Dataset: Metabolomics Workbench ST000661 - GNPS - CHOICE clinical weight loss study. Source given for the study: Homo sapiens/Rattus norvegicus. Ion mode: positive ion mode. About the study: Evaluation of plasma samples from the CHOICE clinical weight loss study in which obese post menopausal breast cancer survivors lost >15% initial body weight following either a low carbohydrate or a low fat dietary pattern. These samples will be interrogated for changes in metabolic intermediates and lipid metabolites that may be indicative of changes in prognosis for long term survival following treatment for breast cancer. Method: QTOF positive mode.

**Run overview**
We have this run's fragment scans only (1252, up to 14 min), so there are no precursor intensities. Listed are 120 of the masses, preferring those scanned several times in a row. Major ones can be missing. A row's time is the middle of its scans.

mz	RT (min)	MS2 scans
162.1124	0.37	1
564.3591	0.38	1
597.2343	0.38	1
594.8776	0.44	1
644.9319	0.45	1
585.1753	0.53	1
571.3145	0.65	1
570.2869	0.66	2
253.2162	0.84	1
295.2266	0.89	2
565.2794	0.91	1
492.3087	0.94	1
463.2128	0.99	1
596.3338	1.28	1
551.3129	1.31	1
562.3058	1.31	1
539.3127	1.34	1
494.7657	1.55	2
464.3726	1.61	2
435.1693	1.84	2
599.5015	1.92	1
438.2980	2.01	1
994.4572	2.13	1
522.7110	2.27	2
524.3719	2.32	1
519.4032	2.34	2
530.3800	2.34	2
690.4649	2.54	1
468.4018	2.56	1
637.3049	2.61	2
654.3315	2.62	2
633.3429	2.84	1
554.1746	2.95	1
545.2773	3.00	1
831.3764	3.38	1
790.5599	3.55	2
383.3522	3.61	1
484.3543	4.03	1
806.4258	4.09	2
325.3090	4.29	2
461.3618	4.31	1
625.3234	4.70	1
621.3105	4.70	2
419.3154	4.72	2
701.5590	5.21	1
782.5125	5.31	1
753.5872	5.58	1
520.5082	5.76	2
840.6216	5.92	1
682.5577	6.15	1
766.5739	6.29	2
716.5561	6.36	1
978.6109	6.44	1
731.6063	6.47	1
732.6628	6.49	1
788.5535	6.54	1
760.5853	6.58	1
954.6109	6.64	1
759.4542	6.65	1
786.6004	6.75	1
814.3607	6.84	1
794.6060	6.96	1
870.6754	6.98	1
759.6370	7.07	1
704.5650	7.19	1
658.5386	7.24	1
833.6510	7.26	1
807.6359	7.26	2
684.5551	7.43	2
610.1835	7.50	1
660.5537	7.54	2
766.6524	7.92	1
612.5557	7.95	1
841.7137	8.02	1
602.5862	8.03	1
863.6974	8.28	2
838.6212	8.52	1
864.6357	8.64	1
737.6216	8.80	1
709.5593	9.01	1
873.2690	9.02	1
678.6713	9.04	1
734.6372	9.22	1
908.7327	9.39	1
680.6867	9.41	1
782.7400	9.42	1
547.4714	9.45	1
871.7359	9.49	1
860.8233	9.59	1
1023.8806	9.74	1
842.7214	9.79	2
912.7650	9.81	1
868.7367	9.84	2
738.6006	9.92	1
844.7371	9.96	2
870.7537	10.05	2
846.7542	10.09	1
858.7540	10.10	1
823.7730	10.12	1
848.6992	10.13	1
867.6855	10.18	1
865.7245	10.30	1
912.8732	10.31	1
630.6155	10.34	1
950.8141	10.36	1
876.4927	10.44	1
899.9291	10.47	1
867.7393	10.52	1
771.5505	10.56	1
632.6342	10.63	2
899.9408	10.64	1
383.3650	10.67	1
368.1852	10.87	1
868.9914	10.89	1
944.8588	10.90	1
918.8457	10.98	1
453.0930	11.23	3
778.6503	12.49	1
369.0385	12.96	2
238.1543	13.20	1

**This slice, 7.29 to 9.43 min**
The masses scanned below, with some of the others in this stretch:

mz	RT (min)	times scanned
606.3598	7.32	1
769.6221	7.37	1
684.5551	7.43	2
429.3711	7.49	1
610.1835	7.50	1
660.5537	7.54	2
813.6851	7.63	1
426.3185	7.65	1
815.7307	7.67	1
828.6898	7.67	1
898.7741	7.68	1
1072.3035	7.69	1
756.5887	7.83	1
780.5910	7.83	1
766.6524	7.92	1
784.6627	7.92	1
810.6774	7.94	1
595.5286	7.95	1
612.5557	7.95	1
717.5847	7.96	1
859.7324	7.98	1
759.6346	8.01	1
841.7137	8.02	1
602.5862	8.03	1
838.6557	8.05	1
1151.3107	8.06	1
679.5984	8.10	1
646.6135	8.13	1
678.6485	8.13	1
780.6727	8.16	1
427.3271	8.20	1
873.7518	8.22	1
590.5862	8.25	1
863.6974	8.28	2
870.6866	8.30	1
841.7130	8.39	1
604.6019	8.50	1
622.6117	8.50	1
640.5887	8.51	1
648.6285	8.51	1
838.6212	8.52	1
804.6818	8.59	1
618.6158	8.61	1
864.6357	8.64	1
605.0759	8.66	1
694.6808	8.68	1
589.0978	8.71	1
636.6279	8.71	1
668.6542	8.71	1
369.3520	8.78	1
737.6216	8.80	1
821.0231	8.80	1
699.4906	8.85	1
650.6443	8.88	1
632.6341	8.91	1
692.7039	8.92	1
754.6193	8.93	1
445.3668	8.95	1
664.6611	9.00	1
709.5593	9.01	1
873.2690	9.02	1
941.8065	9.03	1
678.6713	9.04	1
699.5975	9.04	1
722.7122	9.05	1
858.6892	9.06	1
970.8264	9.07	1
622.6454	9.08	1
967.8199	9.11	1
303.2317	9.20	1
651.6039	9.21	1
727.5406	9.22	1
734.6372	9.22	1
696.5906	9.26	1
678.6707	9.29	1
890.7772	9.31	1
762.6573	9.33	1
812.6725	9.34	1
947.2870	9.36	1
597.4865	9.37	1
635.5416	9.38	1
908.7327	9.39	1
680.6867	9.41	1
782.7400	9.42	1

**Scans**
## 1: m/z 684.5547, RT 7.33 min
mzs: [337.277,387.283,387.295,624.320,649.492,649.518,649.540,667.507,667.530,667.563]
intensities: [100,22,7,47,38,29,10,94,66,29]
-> The ion is C43H74NO5+.

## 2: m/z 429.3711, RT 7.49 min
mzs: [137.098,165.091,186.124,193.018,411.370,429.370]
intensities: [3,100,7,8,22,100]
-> Likely formula C29H48O2 ([M+H]+, ion C29H49O2+). A better scan would help confirm this. (p = 0.77).
Candidates for C29H48O2 [M+H]+, with the chance of each:
- Cc1c(C)c2c(c(C)c1O)CCC(C)(C=CCC(C)CCCC(C)CCCC(C)C)O2, p=0.20
- C=C(C)C(CCC(C)CCCC(C)C)CCC1(C)CCc2c(C)c(O)c(C)c(C)c2O1, p=0.03
- something else, p=0.77
Peaks:
- 429.370 C29H49O2+ precursor
- 165.091 C10H13O2+

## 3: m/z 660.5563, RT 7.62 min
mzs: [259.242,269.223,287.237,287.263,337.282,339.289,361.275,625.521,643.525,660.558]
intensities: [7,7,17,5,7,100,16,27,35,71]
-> Level 3: DG 18:1_20:4 | C41H70O5 | [M+NH4]+. Chain lengths come from the fragments; sn-positions and double-bond positions are open.
Peaks:
- 660.558 C41H74NO5+ precursor
- 625.521 C41H69O4+
- 361.275 C23H37O3+
- 339.289 C21H39O3+
- 287.237 C20H31O+
- 259.242 C19H31+

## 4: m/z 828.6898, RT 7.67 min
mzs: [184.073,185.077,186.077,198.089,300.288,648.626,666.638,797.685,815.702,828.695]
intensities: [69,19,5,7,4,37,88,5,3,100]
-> Losses from the precursor: C6H10O5 to 666.638, C6H12O6 to 648.626.

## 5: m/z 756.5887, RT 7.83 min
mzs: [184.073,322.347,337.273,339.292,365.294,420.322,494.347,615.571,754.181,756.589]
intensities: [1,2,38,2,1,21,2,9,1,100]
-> Likely formula C43H82NO7P ([M+H]+, ion C43H83NO7P+). (p = 0.98). Class: Glycerophospholipids.
Peaks:
- 756.589 C43H83NO7P+ precursor
- 615.571 C41H75O3+
- 420.322 C22H47NO4P+
- 337.273 C21H37O3+
- 322.347 C22H44N+

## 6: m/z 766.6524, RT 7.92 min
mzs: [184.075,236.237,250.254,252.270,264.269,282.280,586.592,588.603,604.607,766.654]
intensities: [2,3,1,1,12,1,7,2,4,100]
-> Likely formula C46H89NO8 ([M+H-H2O]+, ion C46H88NO7+). (p = 0.94).
Peaks:
- 766.654 C46H88NO7+ precursor
- 586.592 C40H76NO+
- 282.280 C18H36NO+
- 264.269 C18H34N+
- 236.237 C16H30N+
- 184.075 C12H10NO+

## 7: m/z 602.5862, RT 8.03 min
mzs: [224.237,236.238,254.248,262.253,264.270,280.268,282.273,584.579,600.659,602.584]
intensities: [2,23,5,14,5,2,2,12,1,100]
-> The ion is C40H76NO2+. (p = 0.99). Class: Sphingolipids.
Peaks:
- 602.584 C40H76NO2+ precursor
- 584.579 C40H74NO+
- 264.270 C18H34N+
- 262.253 C18H32N+
- 254.248 C16H32NO+
- 236.238 C16H30N+
- 224.237 C15H30N+

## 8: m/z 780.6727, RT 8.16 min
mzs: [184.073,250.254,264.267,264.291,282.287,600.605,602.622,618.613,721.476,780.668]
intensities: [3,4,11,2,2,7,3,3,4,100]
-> Likely formula C47H91NO8 ([M+H-H2O]+, ion C47H90NO7+). (p = 0.93).
Peaks:
- 780.668 C47H90NO7+ precursor
- 602.622 C41H80NO+
- 600.605 C41H78NO+
- 264.267 C18H34N+
- 250.254 C17H32N+

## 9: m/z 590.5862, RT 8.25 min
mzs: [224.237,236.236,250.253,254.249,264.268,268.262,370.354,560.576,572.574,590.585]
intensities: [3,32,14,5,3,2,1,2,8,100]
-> The ion is C39H76NO2+. (p = 0.99). Class: Sphingolipids.
Peaks:
- 590.585 C39H76NO2+ precursor
- 572.574 C39H74NO+
- 560.576 C38H74NO+
- 268.262 C17H34NO+
- 264.268 C18H34N+
- 250.253 C17H32N+
- 236.236 C16H30N+
- 224.237 C15H30N+

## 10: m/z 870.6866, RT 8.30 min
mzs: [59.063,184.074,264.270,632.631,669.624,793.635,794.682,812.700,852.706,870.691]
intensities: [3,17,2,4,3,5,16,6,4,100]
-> Tentatively the lipid PC 42:3 (C50H94NO8P, [M+H]+). What was isolated is the M+2 isotope of that ion. (p = 0.60)

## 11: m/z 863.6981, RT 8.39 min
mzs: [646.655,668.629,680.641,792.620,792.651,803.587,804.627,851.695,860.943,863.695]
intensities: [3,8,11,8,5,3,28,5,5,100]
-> Likely formula C49H97N2O6P ([M+Na]+, ion C49H97N2NaO6P+). (p = 0.95). Class: Sphingolipids.
Peaks:
- 863.695 C49H97N2NaO6P+ precursor
- 804.627 C46H88NNaO6P+
- 792.620 C45H88NNaO6P+
- 668.629 C43H83NNaO2+

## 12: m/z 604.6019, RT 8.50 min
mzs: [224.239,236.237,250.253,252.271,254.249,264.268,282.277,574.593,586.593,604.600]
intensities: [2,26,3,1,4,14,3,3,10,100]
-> The ion is C40H78NO2+. (p = 0.99).
Peaks:
- 604.600 C40H78NO2+ precursor
- 586.593 C40H76NO+
- 574.593 C39H76NO+
- 264.268 C18H34N+
- 254.249 C16H32NO+
- 250.253 C17H32N+
- 236.237 C16H30N+

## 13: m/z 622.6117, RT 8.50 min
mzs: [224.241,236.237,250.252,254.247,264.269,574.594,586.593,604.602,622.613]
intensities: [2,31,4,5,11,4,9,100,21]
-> Likely formula C40H79NO3 ([M+H]+, ion C40H80NO3+). (p = 0.96). Class: Sphingolipids.
Peaks:
- 622.613 C40H80NO3+ precursor
- 604.602 C40H78NO2+
- 586.593 C40H76NO+
- 264.269 C18H34N+
- 254.247 C16H32NO+
- 236.237 C16H30N+

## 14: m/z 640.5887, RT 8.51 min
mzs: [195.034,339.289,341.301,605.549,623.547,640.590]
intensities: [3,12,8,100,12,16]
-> Likely formula C39H74O5 ([M+NH4]+, ion C39H78NO5+). (p = 0.97). Class: Glycerolipids.
Peaks:
- 640.590 C39H78NO5+ precursor
- 605.549 C39H73O4+
- 339.289 C21H39O3+

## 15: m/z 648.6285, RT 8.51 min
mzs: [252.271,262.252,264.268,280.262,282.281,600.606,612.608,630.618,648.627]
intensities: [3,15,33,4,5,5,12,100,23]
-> Fragments are those of a ceramide. Mass fits Cer 42:2;O2, C42H81NO3, as [M+H]+.
Peaks:
- 648.627 C42H82NO3+ precursor
- 630.618 C42H80NO2+
- 612.608 C42H78NO+
- 600.606 C41H78NO+
- 264.268 C18H34N+
- 262.252 C18H32N+

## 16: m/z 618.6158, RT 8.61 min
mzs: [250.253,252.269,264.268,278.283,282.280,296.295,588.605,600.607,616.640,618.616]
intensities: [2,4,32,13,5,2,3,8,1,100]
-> Level 3: Cer 41:1;O2 | C41H81NO3 | [M+H-H2O]+. Only the total of carbons and double bonds is known.
Peaks:
- 618.616 C41H80NO2+ precursor
- 600.607 C41H78NO+
- 296.295 C19H38NO+
- 282.280 C18H36NO+
- 278.283 C19H36N+
- 264.268 C18H34N+
- 252.269 C17H34N+
- 250.253 C17H32N+

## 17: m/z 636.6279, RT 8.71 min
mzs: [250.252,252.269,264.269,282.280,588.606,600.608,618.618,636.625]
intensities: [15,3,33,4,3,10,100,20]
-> Cer 41:1;O2, C41H81NO3, [M+H]+; ceramide by its class-specific fragments.
Peaks:
- 636.625 C41H82NO3+ precursor
- 618.618 C41H80NO2+
- 600.608 C41H78NO+
- 282.280 C18H36NO+
- 264.269 C18H34N+
- 250.252 C17H32N+

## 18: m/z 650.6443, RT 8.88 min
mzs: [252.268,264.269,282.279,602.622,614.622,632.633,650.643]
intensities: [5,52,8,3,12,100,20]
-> Cer 18:1;O2/24:0, C42H83NO3, [M+H]+; ceramide by its class-specific fragments. Double-bond positions are not determined.
Peaks:
- 650.643 C42H84NO3+ precursor
- 632.633 C42H82NO2+
- 614.622 C42H80NO+
- 282.279 C18H36NO+
- 264.269 C18H34N+
- 252.268 C17H34N+

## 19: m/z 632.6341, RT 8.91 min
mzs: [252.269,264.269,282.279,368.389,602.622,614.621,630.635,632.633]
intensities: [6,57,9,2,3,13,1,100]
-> Comes out with scan 18, and the two masses fit one molecule, C42H83NO3, as [M+H]+ there and [M+H-H2O]+ here. That would make the ion C42H82NO2+.
Peaks:
- 632.633 C42H82NO2+ precursor
- 614.621 C42H80NO+
- 602.622 C41H80NO+
- 282.279 C18H36NO+
- 264.269 C18H34N+
- 252.269 C17H34N+

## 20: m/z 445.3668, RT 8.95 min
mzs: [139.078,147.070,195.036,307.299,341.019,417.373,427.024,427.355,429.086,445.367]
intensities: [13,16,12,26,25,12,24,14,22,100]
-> Best ion formula, uncertain: C29H49O3+.

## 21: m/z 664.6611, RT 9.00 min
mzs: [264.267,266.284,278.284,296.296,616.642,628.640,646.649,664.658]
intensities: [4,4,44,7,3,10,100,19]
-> Likely formula C43H85NO3 ([M+H]+, ion C43H86NO3+). (p = 0.99).
Peaks:
- 664.658 C43H86NO3+ precursor
- 646.649 C43H84NO2+
- 628.640 C43H82NO+
- 296.296 C19H38NO+
- 278.284 C19H36N+
- 264.267 C18H34N+

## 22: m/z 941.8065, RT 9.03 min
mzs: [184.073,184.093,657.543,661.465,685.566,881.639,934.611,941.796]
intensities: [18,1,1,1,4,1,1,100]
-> Tentatively CCCCCCCCCCCCC=CC(OC(=O)CCCCCCCCCCCCCCC)C(COP(=O)([O-])OCC[N+](C)(C)C)NC(=O)CCCCCCCCCCCCCCCC or a related isomer (C55H109N2O7P, [M+H]+). A better scan would help confirm this. (p = 0.51).
Peaks:
- 941.796 C55H110N2O7P+ precursor
- 685.566 C39H78N2O5P+
- 184.073 C5H15NO4P+

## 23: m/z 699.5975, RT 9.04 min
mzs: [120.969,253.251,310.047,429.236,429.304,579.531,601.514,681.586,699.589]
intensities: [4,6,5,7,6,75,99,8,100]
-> Likely inorganic or metal-containing ion. (p = 0.80)

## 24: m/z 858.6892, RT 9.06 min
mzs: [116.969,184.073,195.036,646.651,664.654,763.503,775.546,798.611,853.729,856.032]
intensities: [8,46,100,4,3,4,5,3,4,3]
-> Tentatively the lipid PC 41:1 (C49H96NO8P, [M+H]+). A better scan would help confirm this. (p = 0.67).
Peaks:
- 184.073 C5H15NO4P+

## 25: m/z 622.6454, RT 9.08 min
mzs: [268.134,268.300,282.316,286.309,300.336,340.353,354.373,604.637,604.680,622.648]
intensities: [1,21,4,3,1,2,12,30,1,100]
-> Likely formula C41H83NO2 ([M+H]+, ion C41H84NO2+). (p = 0.98). Class: Fatty Acyls.
Candidates for C41H83NO2 [M+H]+, with the chance of each:
- CCCCCCCCCCCCCCCCCCCCCCC(=O)NC(C)C(O)CCCCCCCCCCCCCCC (in silico), p=0.19
- something else, p=0.81
Peaks:
- 622.648 C41H84NO2+ precursor
- 604.637 C41H82NO+
- 354.373 C23H48NO+
- 282.316 C19H40N+
- 268.300 C18H38N+

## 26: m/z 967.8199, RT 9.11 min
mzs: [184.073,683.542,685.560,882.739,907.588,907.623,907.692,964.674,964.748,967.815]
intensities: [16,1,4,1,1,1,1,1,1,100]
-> Best ion formula, uncertain: C57H112N2O7P+.
Peaks:
- 967.815 C57H112N2O7P+ precursor
- 184.073 C5H15NO4P+

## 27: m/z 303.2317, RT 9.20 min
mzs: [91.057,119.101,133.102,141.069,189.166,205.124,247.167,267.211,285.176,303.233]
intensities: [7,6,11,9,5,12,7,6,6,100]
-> The ion is C20H31O2+.

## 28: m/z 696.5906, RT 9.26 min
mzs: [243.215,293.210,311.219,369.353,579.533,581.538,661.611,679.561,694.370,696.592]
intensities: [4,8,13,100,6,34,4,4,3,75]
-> The ion is C45H78NO4+. (p = 0.99). Class: Steroids and steroid derivatives.
Peaks:
- 696.592 C45H78NO4+ precursor
- 579.533 C37H71O4+
- 369.353 C27H45+

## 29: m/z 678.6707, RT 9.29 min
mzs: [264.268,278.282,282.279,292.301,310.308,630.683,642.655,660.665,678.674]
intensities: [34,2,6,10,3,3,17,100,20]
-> Tentatively the lipid Cer 44:1;O2 (C44H87NO3, [M+H]+). (p = 0.66).
Peaks:
- 678.674 C44H88NO3+ precursor
- 660.665 C44H86NO2+
- 642.655 C44H84NO+
- 292.301 C20H38N+
- 282.279 C18H36NO+
- 264.268 C18H34N+

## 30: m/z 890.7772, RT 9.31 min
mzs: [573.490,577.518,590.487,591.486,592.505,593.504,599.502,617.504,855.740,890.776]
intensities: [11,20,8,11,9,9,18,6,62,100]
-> Likely formula C55H100O7 ([M+NH4]+, ion C55H104NO7+). (p = 0.98). Class: Glycerolipids.
Peaks:
- 890.776 C55H104NO7+ precursor
- 855.740 C55H99O6+
- 617.504 C38H67NO5+•
- 592.505 C37H68O5+•
- 591.486 C36H65NO5+•
- 577.518 C37H69O4+
- 573.490 C37H65O4+

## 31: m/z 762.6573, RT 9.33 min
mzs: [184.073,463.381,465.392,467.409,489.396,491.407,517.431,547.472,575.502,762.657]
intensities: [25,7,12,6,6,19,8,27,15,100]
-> [M+NH4]+ of TG 44:3, C47H84O6 (rule-based lipid annotation).
Peaks:
- 762.657 C47H88NO6+ precursor
- 575.502 C37H67O4+
- 547.472 C35H63O4+
- 489.396 C31H53O4+
- 467.409 C29H55O4+
- 465.392 C29H53O4+

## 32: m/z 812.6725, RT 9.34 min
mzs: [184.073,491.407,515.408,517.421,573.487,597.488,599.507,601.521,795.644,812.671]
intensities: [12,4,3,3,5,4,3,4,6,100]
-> [M+NH4]+ of TG 48:6, C51H86O6 (rule-based lipid annotation).
Peaks:
- 812.671 C51H90NO6+ precursor
- 601.521 C39H69O4+
- 597.488 C39H65O4+
- 573.487 C37H65O4+
- 515.408 C33H55O4+
- 491.407 C31H55O4+

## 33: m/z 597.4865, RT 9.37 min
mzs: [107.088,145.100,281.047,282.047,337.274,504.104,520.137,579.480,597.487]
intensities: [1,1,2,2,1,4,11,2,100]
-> Best ion formula, uncertain: C39H65O4+. A better scan would help confirm this.

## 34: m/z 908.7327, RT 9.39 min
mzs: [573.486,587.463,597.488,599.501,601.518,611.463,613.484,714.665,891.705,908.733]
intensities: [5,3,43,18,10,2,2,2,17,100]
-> Likely formula C57H94O7 ([M+NH4]+, ion C57H98NO7+). (p = 0.97). Class: Glycerolipids.
Peaks:
- 908.733 C57H98NO7+ precursor
- 891.705 C57H95O7+
- 613.484 C39H65O5+
- 601.518 C39H69O4+
- 599.501 C39H67O4+
- 597.488 C39H65O4+
- 573.486 C37H65O4+

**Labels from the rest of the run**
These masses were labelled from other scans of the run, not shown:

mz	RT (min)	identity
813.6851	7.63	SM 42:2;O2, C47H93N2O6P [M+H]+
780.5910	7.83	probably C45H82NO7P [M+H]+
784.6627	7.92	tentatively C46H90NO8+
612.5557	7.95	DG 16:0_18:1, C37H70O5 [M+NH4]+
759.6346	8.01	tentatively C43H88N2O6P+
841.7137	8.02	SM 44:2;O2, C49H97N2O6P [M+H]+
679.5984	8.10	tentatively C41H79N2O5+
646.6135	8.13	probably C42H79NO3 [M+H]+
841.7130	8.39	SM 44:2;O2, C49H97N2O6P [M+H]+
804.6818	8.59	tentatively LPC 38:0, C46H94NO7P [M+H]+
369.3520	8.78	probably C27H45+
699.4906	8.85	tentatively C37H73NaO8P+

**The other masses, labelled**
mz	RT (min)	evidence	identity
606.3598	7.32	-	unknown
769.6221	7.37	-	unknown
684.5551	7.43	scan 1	probably C43H74NO5+
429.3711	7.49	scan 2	probably C29H48O2 [M+H]+
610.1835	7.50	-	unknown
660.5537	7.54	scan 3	DG 18:1_20:4, C41H70O5 [M+NH4]+
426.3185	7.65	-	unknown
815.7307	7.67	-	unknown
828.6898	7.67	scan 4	unknown
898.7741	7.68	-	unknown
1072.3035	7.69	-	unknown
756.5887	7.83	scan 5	probably C43H82NO7P [M+H]+
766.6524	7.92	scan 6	probably C46H89NO8 [M+H-H2O]+
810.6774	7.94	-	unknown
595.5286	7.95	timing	probably [M+H]+ of the molecule that gives 612.5557 (DG 16:0_18:1)
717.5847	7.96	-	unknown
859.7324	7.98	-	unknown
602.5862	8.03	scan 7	C40H76NO2+
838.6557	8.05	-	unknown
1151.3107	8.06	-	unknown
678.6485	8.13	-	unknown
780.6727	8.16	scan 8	probably C47H91NO8 [M+H-H2O]+
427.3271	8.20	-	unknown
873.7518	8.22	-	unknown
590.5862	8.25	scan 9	C39H76NO2+
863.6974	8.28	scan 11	probably C49H97N2O6P [M+Na]+
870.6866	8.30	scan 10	perhaps an isotope peak of C50H95NO8P+
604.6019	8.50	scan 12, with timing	probably [M+H-H2O]+ of the molecule that gives 622.6117 (C40H79NO3)
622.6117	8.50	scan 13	probably C40H79NO3 [M+H]+
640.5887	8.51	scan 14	probably C39H74O5 [M+NH4]+
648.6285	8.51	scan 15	Cer 42:2;O2, C42H81NO3 [M+H]+
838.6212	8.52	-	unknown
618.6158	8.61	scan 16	Cer 41:1;O2, C41H81NO3 [M+H-H2O]+
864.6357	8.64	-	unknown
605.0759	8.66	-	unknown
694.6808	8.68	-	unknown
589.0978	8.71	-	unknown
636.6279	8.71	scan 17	Cer 41:1;O2, C41H81NO3 [M+H]+
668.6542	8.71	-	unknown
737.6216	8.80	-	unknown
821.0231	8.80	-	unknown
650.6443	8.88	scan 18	Cer 18:1;O2/24:0, C42H83NO3 [M+H]+
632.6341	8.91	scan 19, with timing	probably [M+H-H2O]+ of the molecule that gives 650.6443 (Cer 18:1;O2/24:0)
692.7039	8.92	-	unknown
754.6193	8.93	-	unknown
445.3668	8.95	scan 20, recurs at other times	tentatively C29H49O3+ (perhaps background, or a peak's tail)
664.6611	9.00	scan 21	probably C43H85NO3 [M+H]+
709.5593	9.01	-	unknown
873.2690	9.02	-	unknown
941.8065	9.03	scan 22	tentatively CCCCCCCCCCCCC=CC(OC(=O)CCCCCCCCCCCCCCC)C(COP(=O)([O-])OCC[N+](C)(C)C)NC(=O)CCCCCCCCCCCCCCCC or an isomer, C55H109N2O7P [M+H]+
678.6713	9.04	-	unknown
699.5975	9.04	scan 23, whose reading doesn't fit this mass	unknown
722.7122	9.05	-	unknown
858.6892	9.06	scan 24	tentatively PC 41:1, C49H96NO8P [M+H]+
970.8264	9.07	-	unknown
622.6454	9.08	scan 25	probably C41H83NO2 [M+H]+
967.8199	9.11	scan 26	tentatively C57H112N2O7P+
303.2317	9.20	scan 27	probably C20H31O2+
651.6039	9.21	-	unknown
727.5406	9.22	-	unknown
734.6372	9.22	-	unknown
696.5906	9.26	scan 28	C45H78NO4+
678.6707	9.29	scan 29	tentatively Cer 44:1;O2, C44H87NO3 [M+H]+
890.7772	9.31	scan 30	probably C55H100O7 [M+NH4]+
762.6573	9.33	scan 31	TG 44:3, C47H84O6 [M+NH4]+
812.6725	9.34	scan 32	TG 48:6, C51H86O6 [M+NH4]+
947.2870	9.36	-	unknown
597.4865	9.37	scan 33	tentatively C39H65O4+
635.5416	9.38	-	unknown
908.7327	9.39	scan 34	probably C57H94O7 [M+NH4]+
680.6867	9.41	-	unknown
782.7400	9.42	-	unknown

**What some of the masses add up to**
- At 7.95 min, 2 masses probably come from one molecule, DG 16:0_18:1 (C37H70O5): 612.5557 [M+NH4]+ and 595.5286 [M+H]+.
- At 8.50 min, 2 masses probably come from one molecule, C40H79NO3: 622.6117 [M+H]+ and 604.6019 [M+H-H2O]+.
- At 8.88 min, 2 masses probably come from one molecule, Cer 18:1;O2/24:0 (C42H83NO3): 650.6443 [M+H]+ and 632.6341 [M+H-H2O]+.